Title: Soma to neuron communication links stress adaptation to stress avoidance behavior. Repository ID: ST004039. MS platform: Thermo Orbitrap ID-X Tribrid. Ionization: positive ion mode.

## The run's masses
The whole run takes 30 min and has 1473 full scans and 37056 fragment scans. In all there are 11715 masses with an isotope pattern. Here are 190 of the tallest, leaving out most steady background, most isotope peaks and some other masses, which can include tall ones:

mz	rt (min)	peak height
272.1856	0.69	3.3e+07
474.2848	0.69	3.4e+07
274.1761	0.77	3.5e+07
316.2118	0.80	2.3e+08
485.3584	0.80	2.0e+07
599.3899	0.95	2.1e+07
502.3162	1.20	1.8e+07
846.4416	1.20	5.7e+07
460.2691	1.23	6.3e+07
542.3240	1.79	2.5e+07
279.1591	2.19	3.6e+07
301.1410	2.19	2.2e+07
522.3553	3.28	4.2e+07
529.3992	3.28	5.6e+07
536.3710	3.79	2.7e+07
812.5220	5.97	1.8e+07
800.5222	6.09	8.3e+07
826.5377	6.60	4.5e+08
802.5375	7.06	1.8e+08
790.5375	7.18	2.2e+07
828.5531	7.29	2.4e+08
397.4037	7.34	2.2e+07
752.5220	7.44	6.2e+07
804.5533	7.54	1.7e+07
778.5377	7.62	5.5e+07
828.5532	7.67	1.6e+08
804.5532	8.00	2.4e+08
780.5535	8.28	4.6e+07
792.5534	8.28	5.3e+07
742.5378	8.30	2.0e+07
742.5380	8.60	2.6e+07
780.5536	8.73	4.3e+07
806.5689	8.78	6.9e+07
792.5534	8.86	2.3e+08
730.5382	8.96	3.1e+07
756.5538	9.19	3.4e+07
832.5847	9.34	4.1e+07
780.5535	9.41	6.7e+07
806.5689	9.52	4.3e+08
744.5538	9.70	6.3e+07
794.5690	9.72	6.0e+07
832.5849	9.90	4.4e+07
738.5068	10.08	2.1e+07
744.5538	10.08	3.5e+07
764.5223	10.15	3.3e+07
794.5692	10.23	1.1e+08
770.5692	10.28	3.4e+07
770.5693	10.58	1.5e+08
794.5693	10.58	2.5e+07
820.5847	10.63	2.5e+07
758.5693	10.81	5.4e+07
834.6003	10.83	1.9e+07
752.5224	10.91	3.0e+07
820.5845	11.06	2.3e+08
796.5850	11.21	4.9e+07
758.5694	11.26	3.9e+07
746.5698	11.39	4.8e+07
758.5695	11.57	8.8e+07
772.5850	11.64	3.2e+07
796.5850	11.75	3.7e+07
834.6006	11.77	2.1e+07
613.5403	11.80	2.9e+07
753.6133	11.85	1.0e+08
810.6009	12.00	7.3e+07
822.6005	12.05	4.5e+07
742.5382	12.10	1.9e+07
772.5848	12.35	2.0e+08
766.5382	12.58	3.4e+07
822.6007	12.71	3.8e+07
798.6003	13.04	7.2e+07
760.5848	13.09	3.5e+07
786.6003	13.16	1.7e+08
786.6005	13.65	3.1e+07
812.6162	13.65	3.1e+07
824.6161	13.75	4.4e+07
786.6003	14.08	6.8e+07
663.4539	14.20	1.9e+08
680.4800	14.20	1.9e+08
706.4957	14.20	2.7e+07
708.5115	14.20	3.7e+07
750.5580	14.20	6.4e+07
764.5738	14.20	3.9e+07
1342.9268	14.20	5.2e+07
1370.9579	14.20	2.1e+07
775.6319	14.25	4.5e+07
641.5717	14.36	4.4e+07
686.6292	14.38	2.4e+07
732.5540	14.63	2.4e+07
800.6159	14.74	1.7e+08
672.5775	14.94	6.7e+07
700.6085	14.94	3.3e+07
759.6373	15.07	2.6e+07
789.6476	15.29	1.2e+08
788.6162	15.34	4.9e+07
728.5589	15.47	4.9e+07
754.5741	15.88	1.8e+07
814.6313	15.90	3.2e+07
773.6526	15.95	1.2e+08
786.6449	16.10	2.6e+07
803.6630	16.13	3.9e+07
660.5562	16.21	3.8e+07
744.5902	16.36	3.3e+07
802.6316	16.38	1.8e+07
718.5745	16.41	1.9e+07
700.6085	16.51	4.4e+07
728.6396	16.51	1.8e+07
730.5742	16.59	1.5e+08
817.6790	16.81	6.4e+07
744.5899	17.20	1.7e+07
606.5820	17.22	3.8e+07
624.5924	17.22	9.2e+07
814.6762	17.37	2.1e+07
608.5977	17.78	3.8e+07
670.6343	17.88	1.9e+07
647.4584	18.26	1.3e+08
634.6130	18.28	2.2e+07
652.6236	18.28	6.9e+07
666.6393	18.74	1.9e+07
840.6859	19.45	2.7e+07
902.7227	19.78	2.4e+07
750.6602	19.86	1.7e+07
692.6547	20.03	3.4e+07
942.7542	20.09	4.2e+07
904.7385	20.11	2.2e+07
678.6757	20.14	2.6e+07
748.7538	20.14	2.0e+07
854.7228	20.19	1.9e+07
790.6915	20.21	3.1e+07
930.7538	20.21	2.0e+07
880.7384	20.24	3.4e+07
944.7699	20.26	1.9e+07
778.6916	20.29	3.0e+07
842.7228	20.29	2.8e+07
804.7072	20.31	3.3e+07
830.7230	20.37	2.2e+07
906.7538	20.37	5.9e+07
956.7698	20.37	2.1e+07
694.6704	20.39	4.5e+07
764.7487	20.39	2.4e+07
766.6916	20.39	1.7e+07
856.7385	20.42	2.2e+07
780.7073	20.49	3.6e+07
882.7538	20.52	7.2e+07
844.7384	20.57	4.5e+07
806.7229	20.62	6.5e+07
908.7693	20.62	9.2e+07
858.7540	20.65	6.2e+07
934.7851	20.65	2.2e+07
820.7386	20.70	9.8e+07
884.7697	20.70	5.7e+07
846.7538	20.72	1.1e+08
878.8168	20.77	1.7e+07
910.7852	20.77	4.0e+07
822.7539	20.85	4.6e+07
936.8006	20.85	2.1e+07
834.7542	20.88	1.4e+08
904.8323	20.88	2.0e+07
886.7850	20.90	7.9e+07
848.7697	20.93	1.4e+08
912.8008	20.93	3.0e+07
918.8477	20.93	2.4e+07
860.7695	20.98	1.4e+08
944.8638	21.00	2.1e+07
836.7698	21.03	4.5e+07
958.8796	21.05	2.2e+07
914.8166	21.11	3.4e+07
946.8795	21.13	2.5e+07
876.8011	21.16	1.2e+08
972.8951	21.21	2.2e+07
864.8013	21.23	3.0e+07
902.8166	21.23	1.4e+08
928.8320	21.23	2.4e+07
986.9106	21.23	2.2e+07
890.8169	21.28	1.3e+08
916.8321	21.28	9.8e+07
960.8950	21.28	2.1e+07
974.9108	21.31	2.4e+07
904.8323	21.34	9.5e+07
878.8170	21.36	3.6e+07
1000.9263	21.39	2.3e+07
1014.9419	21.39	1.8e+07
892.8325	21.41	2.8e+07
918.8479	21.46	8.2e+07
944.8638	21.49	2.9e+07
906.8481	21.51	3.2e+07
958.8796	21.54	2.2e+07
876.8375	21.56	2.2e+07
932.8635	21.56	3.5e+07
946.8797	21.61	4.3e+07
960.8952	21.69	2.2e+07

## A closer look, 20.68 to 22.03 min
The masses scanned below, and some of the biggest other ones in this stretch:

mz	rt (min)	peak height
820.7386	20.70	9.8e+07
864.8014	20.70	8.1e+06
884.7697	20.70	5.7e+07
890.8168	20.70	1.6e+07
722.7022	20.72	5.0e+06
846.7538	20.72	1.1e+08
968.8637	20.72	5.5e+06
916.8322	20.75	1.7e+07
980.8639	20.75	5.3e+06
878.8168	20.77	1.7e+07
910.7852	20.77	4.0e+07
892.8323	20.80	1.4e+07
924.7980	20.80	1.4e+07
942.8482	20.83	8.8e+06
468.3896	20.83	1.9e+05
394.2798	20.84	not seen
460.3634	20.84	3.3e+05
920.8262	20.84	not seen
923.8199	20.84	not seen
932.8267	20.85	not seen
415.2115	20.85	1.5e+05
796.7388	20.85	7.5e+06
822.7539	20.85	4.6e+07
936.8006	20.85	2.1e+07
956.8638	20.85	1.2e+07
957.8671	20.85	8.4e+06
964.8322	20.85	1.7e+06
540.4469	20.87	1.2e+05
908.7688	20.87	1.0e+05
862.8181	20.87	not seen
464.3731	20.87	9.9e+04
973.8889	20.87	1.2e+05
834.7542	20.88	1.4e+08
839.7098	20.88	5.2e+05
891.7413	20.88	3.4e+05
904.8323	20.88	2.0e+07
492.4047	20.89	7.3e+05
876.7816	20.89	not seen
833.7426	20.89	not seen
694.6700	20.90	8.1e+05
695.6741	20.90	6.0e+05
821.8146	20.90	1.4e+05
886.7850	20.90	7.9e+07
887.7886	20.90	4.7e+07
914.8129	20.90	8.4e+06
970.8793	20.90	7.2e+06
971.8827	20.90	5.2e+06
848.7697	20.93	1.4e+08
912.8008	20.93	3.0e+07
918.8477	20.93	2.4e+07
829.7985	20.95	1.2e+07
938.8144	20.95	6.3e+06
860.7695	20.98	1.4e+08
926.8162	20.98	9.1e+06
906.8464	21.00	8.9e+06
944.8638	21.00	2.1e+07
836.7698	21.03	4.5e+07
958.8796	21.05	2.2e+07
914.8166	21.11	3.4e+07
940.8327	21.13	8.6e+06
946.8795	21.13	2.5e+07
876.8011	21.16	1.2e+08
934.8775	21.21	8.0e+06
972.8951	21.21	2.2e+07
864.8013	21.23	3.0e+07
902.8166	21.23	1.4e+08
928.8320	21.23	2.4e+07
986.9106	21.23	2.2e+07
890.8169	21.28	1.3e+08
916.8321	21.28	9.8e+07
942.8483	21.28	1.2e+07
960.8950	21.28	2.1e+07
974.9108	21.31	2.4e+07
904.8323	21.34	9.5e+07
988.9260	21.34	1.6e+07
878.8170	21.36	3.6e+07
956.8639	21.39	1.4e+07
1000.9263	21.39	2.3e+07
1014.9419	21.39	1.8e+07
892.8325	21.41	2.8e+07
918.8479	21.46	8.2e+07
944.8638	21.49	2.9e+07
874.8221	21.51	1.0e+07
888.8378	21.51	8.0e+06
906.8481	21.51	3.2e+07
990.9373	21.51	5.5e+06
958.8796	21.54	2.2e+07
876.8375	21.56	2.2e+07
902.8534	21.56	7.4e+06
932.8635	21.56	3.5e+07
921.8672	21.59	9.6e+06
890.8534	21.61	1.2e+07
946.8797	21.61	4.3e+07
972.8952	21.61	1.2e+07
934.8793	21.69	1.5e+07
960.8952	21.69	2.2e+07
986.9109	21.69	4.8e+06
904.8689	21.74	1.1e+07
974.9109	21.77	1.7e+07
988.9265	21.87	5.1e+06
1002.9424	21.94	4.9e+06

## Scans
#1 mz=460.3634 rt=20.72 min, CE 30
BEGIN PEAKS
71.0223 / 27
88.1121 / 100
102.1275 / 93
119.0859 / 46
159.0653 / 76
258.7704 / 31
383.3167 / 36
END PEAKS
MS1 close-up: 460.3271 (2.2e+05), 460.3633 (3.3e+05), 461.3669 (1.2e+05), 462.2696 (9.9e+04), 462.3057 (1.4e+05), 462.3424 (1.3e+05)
The ion is C25H50NO6+.
Peak formulas, by exact mass: 119.0859 C9H11+; 159.0653 C7H11O4+

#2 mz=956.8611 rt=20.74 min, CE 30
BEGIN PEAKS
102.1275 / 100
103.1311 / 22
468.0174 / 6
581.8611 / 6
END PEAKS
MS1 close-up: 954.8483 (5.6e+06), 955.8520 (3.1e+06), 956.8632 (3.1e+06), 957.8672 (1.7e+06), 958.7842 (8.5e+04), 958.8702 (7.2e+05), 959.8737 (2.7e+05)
Tentative composition C61H114NO6+. This scan alone may not settle the call.

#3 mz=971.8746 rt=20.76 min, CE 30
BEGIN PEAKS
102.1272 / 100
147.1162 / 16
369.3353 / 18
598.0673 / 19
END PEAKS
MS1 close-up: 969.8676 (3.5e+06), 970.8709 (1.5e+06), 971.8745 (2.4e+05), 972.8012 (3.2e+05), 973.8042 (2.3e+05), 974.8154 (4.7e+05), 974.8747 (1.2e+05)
Tentative composition C61H115N2O6+. Another ion of the same compound would help confirm this.
Peak formulas, by exact mass: 102.1272 C6H16N+; 147.1162 C11H15+; 369.3353 C23H45O3+

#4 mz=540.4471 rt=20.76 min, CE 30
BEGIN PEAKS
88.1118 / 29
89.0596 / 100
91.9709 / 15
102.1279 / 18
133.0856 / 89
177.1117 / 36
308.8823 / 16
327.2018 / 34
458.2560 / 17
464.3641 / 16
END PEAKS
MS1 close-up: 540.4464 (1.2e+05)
The ion is C28H62NO8+. Class: Organooxygen compounds.
Peak formulas, by exact mass: 327.2018 C14H31O8+

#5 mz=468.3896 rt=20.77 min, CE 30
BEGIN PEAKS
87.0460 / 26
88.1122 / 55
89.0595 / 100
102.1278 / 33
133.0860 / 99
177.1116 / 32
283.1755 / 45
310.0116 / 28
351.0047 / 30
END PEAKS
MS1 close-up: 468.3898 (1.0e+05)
Tentative composition C24H54NO7+. Class: Organooxygen compounds.
Peak formulas, by exact mass: 283.1755 C12H27O7+ loss of C12H27N

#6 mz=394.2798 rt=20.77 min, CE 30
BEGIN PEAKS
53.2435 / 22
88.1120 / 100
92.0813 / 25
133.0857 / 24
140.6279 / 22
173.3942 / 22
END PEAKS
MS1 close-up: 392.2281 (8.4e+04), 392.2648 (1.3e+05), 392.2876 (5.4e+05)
Tentative composition C19H40NO7+. This scan alone may not settle the call.
Peak formulas, by exact mass: 88.1120 C5H14N+; 133.0857 C6H13O3+

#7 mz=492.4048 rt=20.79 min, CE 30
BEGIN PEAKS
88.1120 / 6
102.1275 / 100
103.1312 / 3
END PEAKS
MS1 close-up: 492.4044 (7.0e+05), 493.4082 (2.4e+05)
Tentative composition C30H54NO4+.
Peak formulas, by exact mass: 88.1120 C5H14N+; 102.1275 C6H16N+

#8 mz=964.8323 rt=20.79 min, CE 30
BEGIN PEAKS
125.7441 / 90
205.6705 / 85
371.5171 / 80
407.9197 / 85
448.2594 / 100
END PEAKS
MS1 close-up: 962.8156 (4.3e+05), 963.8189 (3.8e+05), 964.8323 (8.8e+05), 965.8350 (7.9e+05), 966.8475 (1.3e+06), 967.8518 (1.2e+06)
Tentative composition C62H110NO6+. This scan alone may not settle the call. Much of the strong signal is not assigned to this ion.

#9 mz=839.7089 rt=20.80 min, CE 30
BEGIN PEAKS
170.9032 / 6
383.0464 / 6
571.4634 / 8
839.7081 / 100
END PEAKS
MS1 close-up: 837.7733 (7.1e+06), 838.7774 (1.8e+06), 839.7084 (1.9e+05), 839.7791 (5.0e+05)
Tentative composition C52H96NaO6+. This scan alone may not settle the call. The spectrum may be mixed.

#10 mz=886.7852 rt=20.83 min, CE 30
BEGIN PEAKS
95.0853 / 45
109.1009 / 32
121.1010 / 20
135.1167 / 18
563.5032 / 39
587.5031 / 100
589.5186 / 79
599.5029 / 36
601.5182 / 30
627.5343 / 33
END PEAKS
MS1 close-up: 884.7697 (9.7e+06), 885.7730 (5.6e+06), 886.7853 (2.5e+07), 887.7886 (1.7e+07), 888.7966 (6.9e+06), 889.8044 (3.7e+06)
Level 3: TG 53:4 | C56H100O6 | [M+NH4]+. Only the total of carbons and double bonds is known.
Peak formulas, by exact mass: 95.0853 C7H11+; 109.1009 C8H13+; 121.1010 C9H13+; 135.1167 C10H15+; 563.5032 C36H67O4+; 587.5031 C38H67O4+; 589.5186 C38H69O4+; 599.5029 C39H67O4+; 601.5182 C39H69O4+; 627.5343 C41H71O4+

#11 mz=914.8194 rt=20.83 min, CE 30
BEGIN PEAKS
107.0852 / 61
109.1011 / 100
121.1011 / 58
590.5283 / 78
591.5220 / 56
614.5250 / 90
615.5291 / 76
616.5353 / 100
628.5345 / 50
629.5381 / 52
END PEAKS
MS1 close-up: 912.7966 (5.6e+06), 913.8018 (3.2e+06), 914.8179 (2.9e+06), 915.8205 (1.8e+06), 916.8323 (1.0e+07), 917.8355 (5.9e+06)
The ion is C58H108NO6+.
Peak formulas, by exact mass: 107.0852 C8H11+; 109.1011 C8H13+; 121.1011 C9H13+; 591.5220 C37H69NO4+•; 614.5250 C40H70O4+•; 629.5381 C40H71NO4+•

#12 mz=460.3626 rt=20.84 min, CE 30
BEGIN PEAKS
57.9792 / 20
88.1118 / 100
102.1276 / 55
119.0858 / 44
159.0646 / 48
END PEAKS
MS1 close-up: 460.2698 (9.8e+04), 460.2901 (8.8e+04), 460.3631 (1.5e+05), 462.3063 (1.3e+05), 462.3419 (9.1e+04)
The ion is C25H50NO6+. This scan alone may not settle the call. The spectrum may be mixed.
Peak formulas, by exact mass: 119.0858 C9H11+; 159.0646 C7H11O4+

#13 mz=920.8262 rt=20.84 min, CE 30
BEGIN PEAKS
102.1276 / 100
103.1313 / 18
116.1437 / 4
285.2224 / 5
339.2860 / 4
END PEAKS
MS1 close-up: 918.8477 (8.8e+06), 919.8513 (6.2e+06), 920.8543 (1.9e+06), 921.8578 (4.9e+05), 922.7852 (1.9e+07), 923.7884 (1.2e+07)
Tentative composition C57H110NO7+. Another ion of the same compound would help confirm this.
Peak formulas, by exact mass: 102.1276 C6H16N+

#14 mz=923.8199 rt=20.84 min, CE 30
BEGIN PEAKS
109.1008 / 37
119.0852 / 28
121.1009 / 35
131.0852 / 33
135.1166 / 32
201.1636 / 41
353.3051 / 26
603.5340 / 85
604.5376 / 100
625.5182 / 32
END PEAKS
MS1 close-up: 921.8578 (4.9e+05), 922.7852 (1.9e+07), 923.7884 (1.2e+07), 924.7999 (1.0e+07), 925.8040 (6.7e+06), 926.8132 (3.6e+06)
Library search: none. No formula scored well. Low-mass fragments fit 135.1166 C10H15+, 131.0852 C10H11+, 121.1009 C9H13+, 119.0852 C9H11+, 109.1008 C8H13+.

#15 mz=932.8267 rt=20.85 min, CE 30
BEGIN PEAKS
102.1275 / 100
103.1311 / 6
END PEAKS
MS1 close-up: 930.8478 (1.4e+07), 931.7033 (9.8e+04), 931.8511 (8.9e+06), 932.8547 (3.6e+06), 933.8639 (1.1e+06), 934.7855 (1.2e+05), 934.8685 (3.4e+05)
Tentative composition C58H110NO7+. Another ion of the same compound would help confirm this.
Peak formulas, by exact mass: 102.1275 C6H16N+

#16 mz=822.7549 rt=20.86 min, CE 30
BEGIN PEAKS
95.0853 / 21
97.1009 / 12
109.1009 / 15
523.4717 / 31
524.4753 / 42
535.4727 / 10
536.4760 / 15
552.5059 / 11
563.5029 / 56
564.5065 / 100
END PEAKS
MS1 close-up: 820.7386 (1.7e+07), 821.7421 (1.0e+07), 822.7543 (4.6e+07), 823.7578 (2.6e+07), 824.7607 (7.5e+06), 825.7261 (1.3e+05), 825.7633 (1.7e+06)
triacylglycerol; TG 48:1; C51H96O6; [M+NH4]+.
Peak formulas, by exact mass: 95.0853 C7H11+; 97.1009 C7H13+; 109.1009 C8H13+; 523.4717 C33H63O4+; 535.4727 C34H63O4+; 563.5029 C36H67O4+

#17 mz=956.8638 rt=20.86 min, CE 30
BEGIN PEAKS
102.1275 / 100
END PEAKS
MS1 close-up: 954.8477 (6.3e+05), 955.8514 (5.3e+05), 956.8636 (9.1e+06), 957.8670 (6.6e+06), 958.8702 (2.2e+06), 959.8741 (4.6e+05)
Tentative composition C61H114NO6+.

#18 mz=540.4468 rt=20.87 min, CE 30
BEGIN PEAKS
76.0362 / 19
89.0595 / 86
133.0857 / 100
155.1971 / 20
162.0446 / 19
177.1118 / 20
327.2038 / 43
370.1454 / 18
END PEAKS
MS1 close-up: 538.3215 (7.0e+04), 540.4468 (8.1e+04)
Tentatively CCCCCCCCCCCCCCOCCOCCOCCOCCOCCOCCOCCO or a related isomer (C28H58O8, [M+NH4]+). Class: Organooxygen compounds. This scan alone may not settle the call.

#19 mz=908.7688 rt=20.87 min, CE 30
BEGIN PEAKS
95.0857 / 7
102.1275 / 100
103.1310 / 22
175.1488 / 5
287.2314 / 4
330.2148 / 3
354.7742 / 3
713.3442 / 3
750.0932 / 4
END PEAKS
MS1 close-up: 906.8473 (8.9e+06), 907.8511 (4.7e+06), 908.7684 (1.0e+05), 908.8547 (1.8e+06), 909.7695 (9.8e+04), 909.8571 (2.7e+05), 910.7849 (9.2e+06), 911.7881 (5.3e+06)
Tentative composition C58H102NO6+. Class: Glycerolipids. This scan alone may not settle the call. The spectrum may be mixed.
Peak formulas, by exact mass: 95.0857 C7H11+; 175.1488 C13H19+

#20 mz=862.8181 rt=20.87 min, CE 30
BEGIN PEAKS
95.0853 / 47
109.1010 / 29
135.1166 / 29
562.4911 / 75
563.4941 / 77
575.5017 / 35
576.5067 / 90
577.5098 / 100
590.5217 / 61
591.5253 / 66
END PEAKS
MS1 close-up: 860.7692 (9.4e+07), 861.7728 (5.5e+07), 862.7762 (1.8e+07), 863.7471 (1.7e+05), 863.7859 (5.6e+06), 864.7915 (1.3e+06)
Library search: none. No formula scored well. Low-mass fragments fit 135.1166 C10H15+, 109.1010 C8H13+, 95.0853 C7H11+.

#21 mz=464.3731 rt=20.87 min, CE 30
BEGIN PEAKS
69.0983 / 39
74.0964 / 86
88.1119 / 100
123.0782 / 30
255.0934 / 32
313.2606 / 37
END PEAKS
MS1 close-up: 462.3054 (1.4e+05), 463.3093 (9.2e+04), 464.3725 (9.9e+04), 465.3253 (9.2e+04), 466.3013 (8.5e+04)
The ion is C28H50NO4+. This scan alone may not settle the call.
Peak formulas, by exact mass: 74.0964 C4H12N+; 88.1119 C5H14N+

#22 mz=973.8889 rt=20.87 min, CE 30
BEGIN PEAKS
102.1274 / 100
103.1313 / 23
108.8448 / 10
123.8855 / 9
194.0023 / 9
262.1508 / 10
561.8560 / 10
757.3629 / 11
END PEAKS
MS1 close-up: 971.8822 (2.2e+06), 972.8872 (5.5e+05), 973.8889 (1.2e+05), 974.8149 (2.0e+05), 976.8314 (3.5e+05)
Tentative composition C61H117N2O6+. Another ion of the same compound would help confirm this.
Peak formulas, by exact mass: 102.1274 C6H16N+

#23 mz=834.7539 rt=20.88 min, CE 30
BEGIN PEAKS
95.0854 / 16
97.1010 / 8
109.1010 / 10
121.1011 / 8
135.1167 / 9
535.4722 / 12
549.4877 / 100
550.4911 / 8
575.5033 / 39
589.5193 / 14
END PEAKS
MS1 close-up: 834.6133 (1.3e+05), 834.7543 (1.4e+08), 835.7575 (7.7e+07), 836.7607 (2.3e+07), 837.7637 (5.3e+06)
[M+NH4]+ of TG 49:2, C52H96O6 (rule-based lipid annotation). Sum composition; the individual chains are not resolved.
Peak formulas, by exact mass: 95.0854 C7H11+; 97.1010 C7H13+; 109.1010 C8H13+; 121.1011 C9H13+; 135.1167 C10H15+; 535.4722 C34H63O4+; 549.4877 C35H65O4+; 575.5033 C37H67O4+; 589.5193 C38H69O4+

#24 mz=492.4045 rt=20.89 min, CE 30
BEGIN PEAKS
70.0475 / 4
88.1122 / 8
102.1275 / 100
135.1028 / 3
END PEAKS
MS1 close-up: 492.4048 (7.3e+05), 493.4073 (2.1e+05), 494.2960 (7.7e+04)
Tentative composition C30H54NO4+.
Peak formulas, by exact mass: 88.1122 C5H14N+; 102.1275 C6H16N+

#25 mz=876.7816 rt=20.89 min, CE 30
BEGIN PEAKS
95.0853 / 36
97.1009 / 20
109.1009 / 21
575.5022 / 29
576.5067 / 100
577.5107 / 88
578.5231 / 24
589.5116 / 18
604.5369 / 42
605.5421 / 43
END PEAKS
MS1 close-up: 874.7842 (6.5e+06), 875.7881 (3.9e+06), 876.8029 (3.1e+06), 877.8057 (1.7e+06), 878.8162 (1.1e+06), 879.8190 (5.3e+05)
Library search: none. No formula scored well. Low-mass fragments fit 109.1009 C8H13+, 97.1009 C7H13+, 95.0853 C7H11+.

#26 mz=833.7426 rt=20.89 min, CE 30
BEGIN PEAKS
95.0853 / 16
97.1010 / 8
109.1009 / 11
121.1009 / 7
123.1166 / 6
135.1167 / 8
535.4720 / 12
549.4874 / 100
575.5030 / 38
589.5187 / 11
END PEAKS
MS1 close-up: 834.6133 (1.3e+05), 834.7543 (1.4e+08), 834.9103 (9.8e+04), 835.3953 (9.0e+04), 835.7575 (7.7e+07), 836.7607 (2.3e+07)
Tentative composition C52H98NO6+.

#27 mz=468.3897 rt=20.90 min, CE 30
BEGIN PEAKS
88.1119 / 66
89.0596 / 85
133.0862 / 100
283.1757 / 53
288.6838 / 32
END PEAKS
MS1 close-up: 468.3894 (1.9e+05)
Tentative composition C24H54NO7+.

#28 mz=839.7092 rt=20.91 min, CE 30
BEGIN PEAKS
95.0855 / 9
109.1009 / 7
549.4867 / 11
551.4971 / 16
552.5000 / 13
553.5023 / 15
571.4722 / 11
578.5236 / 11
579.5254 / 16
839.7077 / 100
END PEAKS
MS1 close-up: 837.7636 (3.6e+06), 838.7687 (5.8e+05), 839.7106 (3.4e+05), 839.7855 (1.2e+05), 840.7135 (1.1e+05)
Elutes with scan 23, and the two masses fit one molecule, C52H96O6, as [M+NH4]+ there and [M+Na]+ here. That would make the ion C52H96NaO6+.

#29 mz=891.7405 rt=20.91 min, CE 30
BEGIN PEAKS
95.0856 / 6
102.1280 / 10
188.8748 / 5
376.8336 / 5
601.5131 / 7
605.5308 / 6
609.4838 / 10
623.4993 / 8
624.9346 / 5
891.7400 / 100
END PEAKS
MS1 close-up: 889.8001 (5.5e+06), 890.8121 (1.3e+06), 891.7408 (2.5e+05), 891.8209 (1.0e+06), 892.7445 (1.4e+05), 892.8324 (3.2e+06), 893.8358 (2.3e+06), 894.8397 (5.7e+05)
Comes out with scan 10, and together they fit one molecule, C56H100O6, as [M+NH4]+ there and [M+Na]+ here. So this ion is probably C56H100NaO6+.

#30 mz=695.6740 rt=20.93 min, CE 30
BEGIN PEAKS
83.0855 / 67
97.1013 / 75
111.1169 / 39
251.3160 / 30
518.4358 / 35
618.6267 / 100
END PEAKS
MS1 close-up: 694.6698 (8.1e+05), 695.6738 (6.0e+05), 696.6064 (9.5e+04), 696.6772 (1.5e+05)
Tentative composition C44H88NO4+. What was isolated is the M+1 isotope of that ion.

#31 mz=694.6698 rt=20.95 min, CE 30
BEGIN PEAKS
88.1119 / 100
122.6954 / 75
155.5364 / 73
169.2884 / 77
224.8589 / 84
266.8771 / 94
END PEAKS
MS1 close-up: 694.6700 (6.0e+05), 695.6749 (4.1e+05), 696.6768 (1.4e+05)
The ion is C44H88NO4+. This scan alone may not settle the call. Much of the strong signal is not assigned to this ion.

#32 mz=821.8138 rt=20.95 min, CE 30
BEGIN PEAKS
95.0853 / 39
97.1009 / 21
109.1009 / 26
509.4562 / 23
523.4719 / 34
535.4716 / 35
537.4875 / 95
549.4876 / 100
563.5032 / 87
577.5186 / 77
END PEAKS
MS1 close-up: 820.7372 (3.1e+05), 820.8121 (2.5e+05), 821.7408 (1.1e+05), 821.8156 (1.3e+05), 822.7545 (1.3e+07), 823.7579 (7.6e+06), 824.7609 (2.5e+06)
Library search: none. No formula scored well. Low-mass fragments fit 109.1009 C8H13+, 97.1009 C7H13+, 95.0853 C7H11+.

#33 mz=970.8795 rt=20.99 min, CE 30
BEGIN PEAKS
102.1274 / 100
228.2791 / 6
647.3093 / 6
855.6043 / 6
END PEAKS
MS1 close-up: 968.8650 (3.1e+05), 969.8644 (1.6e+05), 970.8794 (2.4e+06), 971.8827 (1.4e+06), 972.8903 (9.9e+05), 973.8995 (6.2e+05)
Tentative composition C62H116NO6+. Class: Glycerolipids.

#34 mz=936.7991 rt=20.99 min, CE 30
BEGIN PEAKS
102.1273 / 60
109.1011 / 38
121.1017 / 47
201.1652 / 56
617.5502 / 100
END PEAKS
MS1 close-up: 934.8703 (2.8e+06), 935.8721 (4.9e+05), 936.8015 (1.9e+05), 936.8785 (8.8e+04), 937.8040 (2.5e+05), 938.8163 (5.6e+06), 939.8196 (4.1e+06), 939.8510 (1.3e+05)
Tentative composition C60H106NO6+. This scan alone may not settle the call.
Peak formulas, by exact mass: 109.1011 C8H13+; 121.1017 C9H13+; 617.5502 C40H73O4+

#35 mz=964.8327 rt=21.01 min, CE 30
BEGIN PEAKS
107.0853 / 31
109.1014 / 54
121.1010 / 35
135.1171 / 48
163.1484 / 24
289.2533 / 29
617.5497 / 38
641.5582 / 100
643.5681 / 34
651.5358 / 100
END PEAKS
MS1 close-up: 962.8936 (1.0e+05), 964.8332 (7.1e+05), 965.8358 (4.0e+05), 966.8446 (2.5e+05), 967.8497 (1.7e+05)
The ion is C62H110NO6+. Class: Glycerolipids.
Peak formulas, by exact mass: 107.0853 C8H11+; 109.1014 C8H13+; 121.1010 C9H13+; 135.1171 C10H15+; 163.1484 C12H19+; 617.5497 C40H73O4+; 643.5681 C45H73NO+•

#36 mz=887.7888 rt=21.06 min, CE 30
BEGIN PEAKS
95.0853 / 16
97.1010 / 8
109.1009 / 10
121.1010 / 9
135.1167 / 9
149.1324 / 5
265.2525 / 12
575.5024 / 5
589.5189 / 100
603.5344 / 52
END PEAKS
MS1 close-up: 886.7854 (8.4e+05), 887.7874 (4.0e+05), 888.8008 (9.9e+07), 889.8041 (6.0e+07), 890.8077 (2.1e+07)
Tentative composition C56H104NO6+.

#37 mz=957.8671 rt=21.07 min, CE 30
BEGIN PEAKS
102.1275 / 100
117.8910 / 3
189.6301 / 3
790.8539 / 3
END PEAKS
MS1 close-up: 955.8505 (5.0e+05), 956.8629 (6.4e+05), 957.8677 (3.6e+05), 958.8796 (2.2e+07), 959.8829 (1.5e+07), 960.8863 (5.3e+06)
Tentative composition C61H114NO6+. What was isolated is the M+1 isotope of that ion.

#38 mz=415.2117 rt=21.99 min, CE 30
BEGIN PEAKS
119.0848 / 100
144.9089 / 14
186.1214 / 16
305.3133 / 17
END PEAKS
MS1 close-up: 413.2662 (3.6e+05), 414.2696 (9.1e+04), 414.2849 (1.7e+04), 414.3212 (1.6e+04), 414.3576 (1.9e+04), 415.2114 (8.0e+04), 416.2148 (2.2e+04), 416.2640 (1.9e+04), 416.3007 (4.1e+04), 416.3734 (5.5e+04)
Tentative composition C24H31O6+.
Chance of each structure for C24H30O6 [M+H]+: Dimethyldibenzylidene sorbitol, Cc1ccc(C2OC3COC(c4ccc(C)c(C)c4)OC3C(C(O)CO)O2)cc1C 0.18; CCc1ccc(C2OC3COC(c4ccc(CC)cc4)OC3C(C(O)CO)O2)cc1 0.03; other 0.79
Peak formulas, by exact mass: 119.0848 C9H11+

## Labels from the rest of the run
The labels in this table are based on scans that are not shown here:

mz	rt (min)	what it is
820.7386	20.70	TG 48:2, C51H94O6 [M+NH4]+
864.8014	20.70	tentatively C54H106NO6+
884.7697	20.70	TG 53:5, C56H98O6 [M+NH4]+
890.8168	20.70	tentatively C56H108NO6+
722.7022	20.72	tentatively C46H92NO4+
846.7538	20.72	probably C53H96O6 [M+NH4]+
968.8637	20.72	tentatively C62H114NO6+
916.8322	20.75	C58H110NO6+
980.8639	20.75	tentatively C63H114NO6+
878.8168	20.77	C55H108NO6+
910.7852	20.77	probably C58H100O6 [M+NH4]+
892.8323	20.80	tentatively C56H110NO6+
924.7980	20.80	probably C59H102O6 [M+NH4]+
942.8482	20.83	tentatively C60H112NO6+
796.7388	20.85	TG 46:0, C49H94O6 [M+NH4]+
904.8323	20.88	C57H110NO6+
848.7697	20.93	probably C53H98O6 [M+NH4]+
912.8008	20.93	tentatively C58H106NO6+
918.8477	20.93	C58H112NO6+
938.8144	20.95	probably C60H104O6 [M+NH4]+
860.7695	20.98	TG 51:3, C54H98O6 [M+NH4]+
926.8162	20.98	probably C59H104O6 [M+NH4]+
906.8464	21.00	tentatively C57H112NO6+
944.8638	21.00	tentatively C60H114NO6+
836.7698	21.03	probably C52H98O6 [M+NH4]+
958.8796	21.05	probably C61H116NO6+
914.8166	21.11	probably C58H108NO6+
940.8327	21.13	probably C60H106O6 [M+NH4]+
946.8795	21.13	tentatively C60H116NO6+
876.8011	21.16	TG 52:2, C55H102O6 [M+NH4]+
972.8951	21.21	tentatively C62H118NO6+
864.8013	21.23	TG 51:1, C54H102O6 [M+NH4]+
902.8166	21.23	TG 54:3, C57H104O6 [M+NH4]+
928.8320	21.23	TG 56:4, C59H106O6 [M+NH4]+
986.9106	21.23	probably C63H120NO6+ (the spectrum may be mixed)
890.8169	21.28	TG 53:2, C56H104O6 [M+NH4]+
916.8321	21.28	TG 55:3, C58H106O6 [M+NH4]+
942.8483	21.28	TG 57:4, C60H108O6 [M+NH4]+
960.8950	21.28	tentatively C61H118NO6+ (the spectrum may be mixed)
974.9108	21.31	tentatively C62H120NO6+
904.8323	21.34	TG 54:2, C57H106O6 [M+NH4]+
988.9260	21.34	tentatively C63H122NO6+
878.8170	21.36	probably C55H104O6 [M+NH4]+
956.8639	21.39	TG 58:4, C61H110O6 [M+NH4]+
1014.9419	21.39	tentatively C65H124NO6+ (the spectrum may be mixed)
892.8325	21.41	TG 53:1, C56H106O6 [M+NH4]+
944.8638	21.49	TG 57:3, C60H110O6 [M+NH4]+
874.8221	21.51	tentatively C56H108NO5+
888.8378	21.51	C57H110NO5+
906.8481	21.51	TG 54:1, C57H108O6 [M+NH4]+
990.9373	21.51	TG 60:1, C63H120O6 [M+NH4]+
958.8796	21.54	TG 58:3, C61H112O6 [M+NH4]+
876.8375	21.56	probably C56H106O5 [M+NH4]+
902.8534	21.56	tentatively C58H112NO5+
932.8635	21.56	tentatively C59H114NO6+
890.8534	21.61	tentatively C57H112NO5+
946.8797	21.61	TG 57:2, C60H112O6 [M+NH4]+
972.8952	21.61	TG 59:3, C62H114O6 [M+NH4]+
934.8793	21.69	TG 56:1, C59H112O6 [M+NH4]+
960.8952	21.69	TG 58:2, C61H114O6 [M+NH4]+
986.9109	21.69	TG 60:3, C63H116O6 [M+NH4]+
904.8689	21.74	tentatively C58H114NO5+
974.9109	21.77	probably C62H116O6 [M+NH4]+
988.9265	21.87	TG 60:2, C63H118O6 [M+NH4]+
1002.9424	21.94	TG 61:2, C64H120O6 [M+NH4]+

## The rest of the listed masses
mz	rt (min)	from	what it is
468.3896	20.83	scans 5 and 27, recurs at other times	tentatively C24H54NO7+ (perhaps background, or a peak's tail)
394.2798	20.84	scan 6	tentatively C19H40NO7+ (not in the survey scan, so doubtful)
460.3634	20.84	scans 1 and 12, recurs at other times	C25H50NO6+ (perhaps background, or a peak's tail)
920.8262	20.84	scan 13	tentatively C57H110NO7+ (not in the survey scan, so doubtful)
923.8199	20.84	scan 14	unlabelled
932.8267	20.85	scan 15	tentatively C58H110NO7+ (not in the survey scan, so doubtful)
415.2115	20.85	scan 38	tentatively C24H31O6+
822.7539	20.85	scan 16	TG 48:1, C51H96O6 [M+NH4]+
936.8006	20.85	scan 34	tentatively C60H106NO6+
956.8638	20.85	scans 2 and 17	tentatively C61H114NO6+
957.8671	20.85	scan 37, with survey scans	probably an isotope peak of 956.8638
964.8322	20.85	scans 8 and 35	tentatively C62H110NO6+ (the spectrum may be mixed)
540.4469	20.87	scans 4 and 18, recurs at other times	tentatively CCCCCCCCCCCCCCOCCOCCOCCOCCOCCOCCOCCO or an isomer, C28H58O8 [M+NH4]+, usually a lab contaminant (perhaps background, or a peak's tail)
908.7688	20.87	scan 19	tentatively C58H102NO6+ (the spectrum may be mixed)
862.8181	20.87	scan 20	unlabelled
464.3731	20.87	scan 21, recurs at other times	probably C28H50NO4+ (perhaps background, or a peak's tail)
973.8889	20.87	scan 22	tentatively C61H117N2O6+
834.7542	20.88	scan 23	TG 49:2, C52H96O6 [M+NH4]+
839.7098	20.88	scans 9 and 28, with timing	probably [M+Na]+ of the molecule that gives 834.7542 (TG 49:2)
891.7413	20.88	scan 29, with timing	probably [M+Na]+ of the molecule that gives 886.7850 (TG 53:4)
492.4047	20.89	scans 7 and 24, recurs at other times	tentatively C30H54NO4+ (perhaps background, or a peak's tail)
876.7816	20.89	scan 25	unlabelled
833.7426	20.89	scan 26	perhaps an isotope peak of C52H98NO6+ (not in the survey scan, so doubtful)
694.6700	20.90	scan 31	probably C44H88NO4+ (the spectrum may be mixed)
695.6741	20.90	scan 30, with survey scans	probably an isotope peak of 694.6700
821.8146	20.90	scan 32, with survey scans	probably an isotope peak of 820.8105
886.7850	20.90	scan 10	TG 53:4, C56H100O6 [M+NH4]+
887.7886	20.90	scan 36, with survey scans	probably an isotope peak of 886.7850
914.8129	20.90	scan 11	C58H108NO6+
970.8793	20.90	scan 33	tentatively C62H116NO6+
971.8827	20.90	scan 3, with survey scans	probably an isotope peak of 970.8793, and not the ion that its scan alone suggests
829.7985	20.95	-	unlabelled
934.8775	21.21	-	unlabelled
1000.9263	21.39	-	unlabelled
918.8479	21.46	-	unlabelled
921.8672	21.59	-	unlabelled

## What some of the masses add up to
- At 20.88 min, 2 masses probably come from one molecule, TG 49:2 (C52H96O6): 834.7542 [M+NH4]+ and 839.7098 [M+Na]+.
- At 20.90 min, 2 masses probably come from one molecule, TG 53:4 (C56H100O6): 886.7850 [M+NH4]+ and 891.7413 [M+Na]+.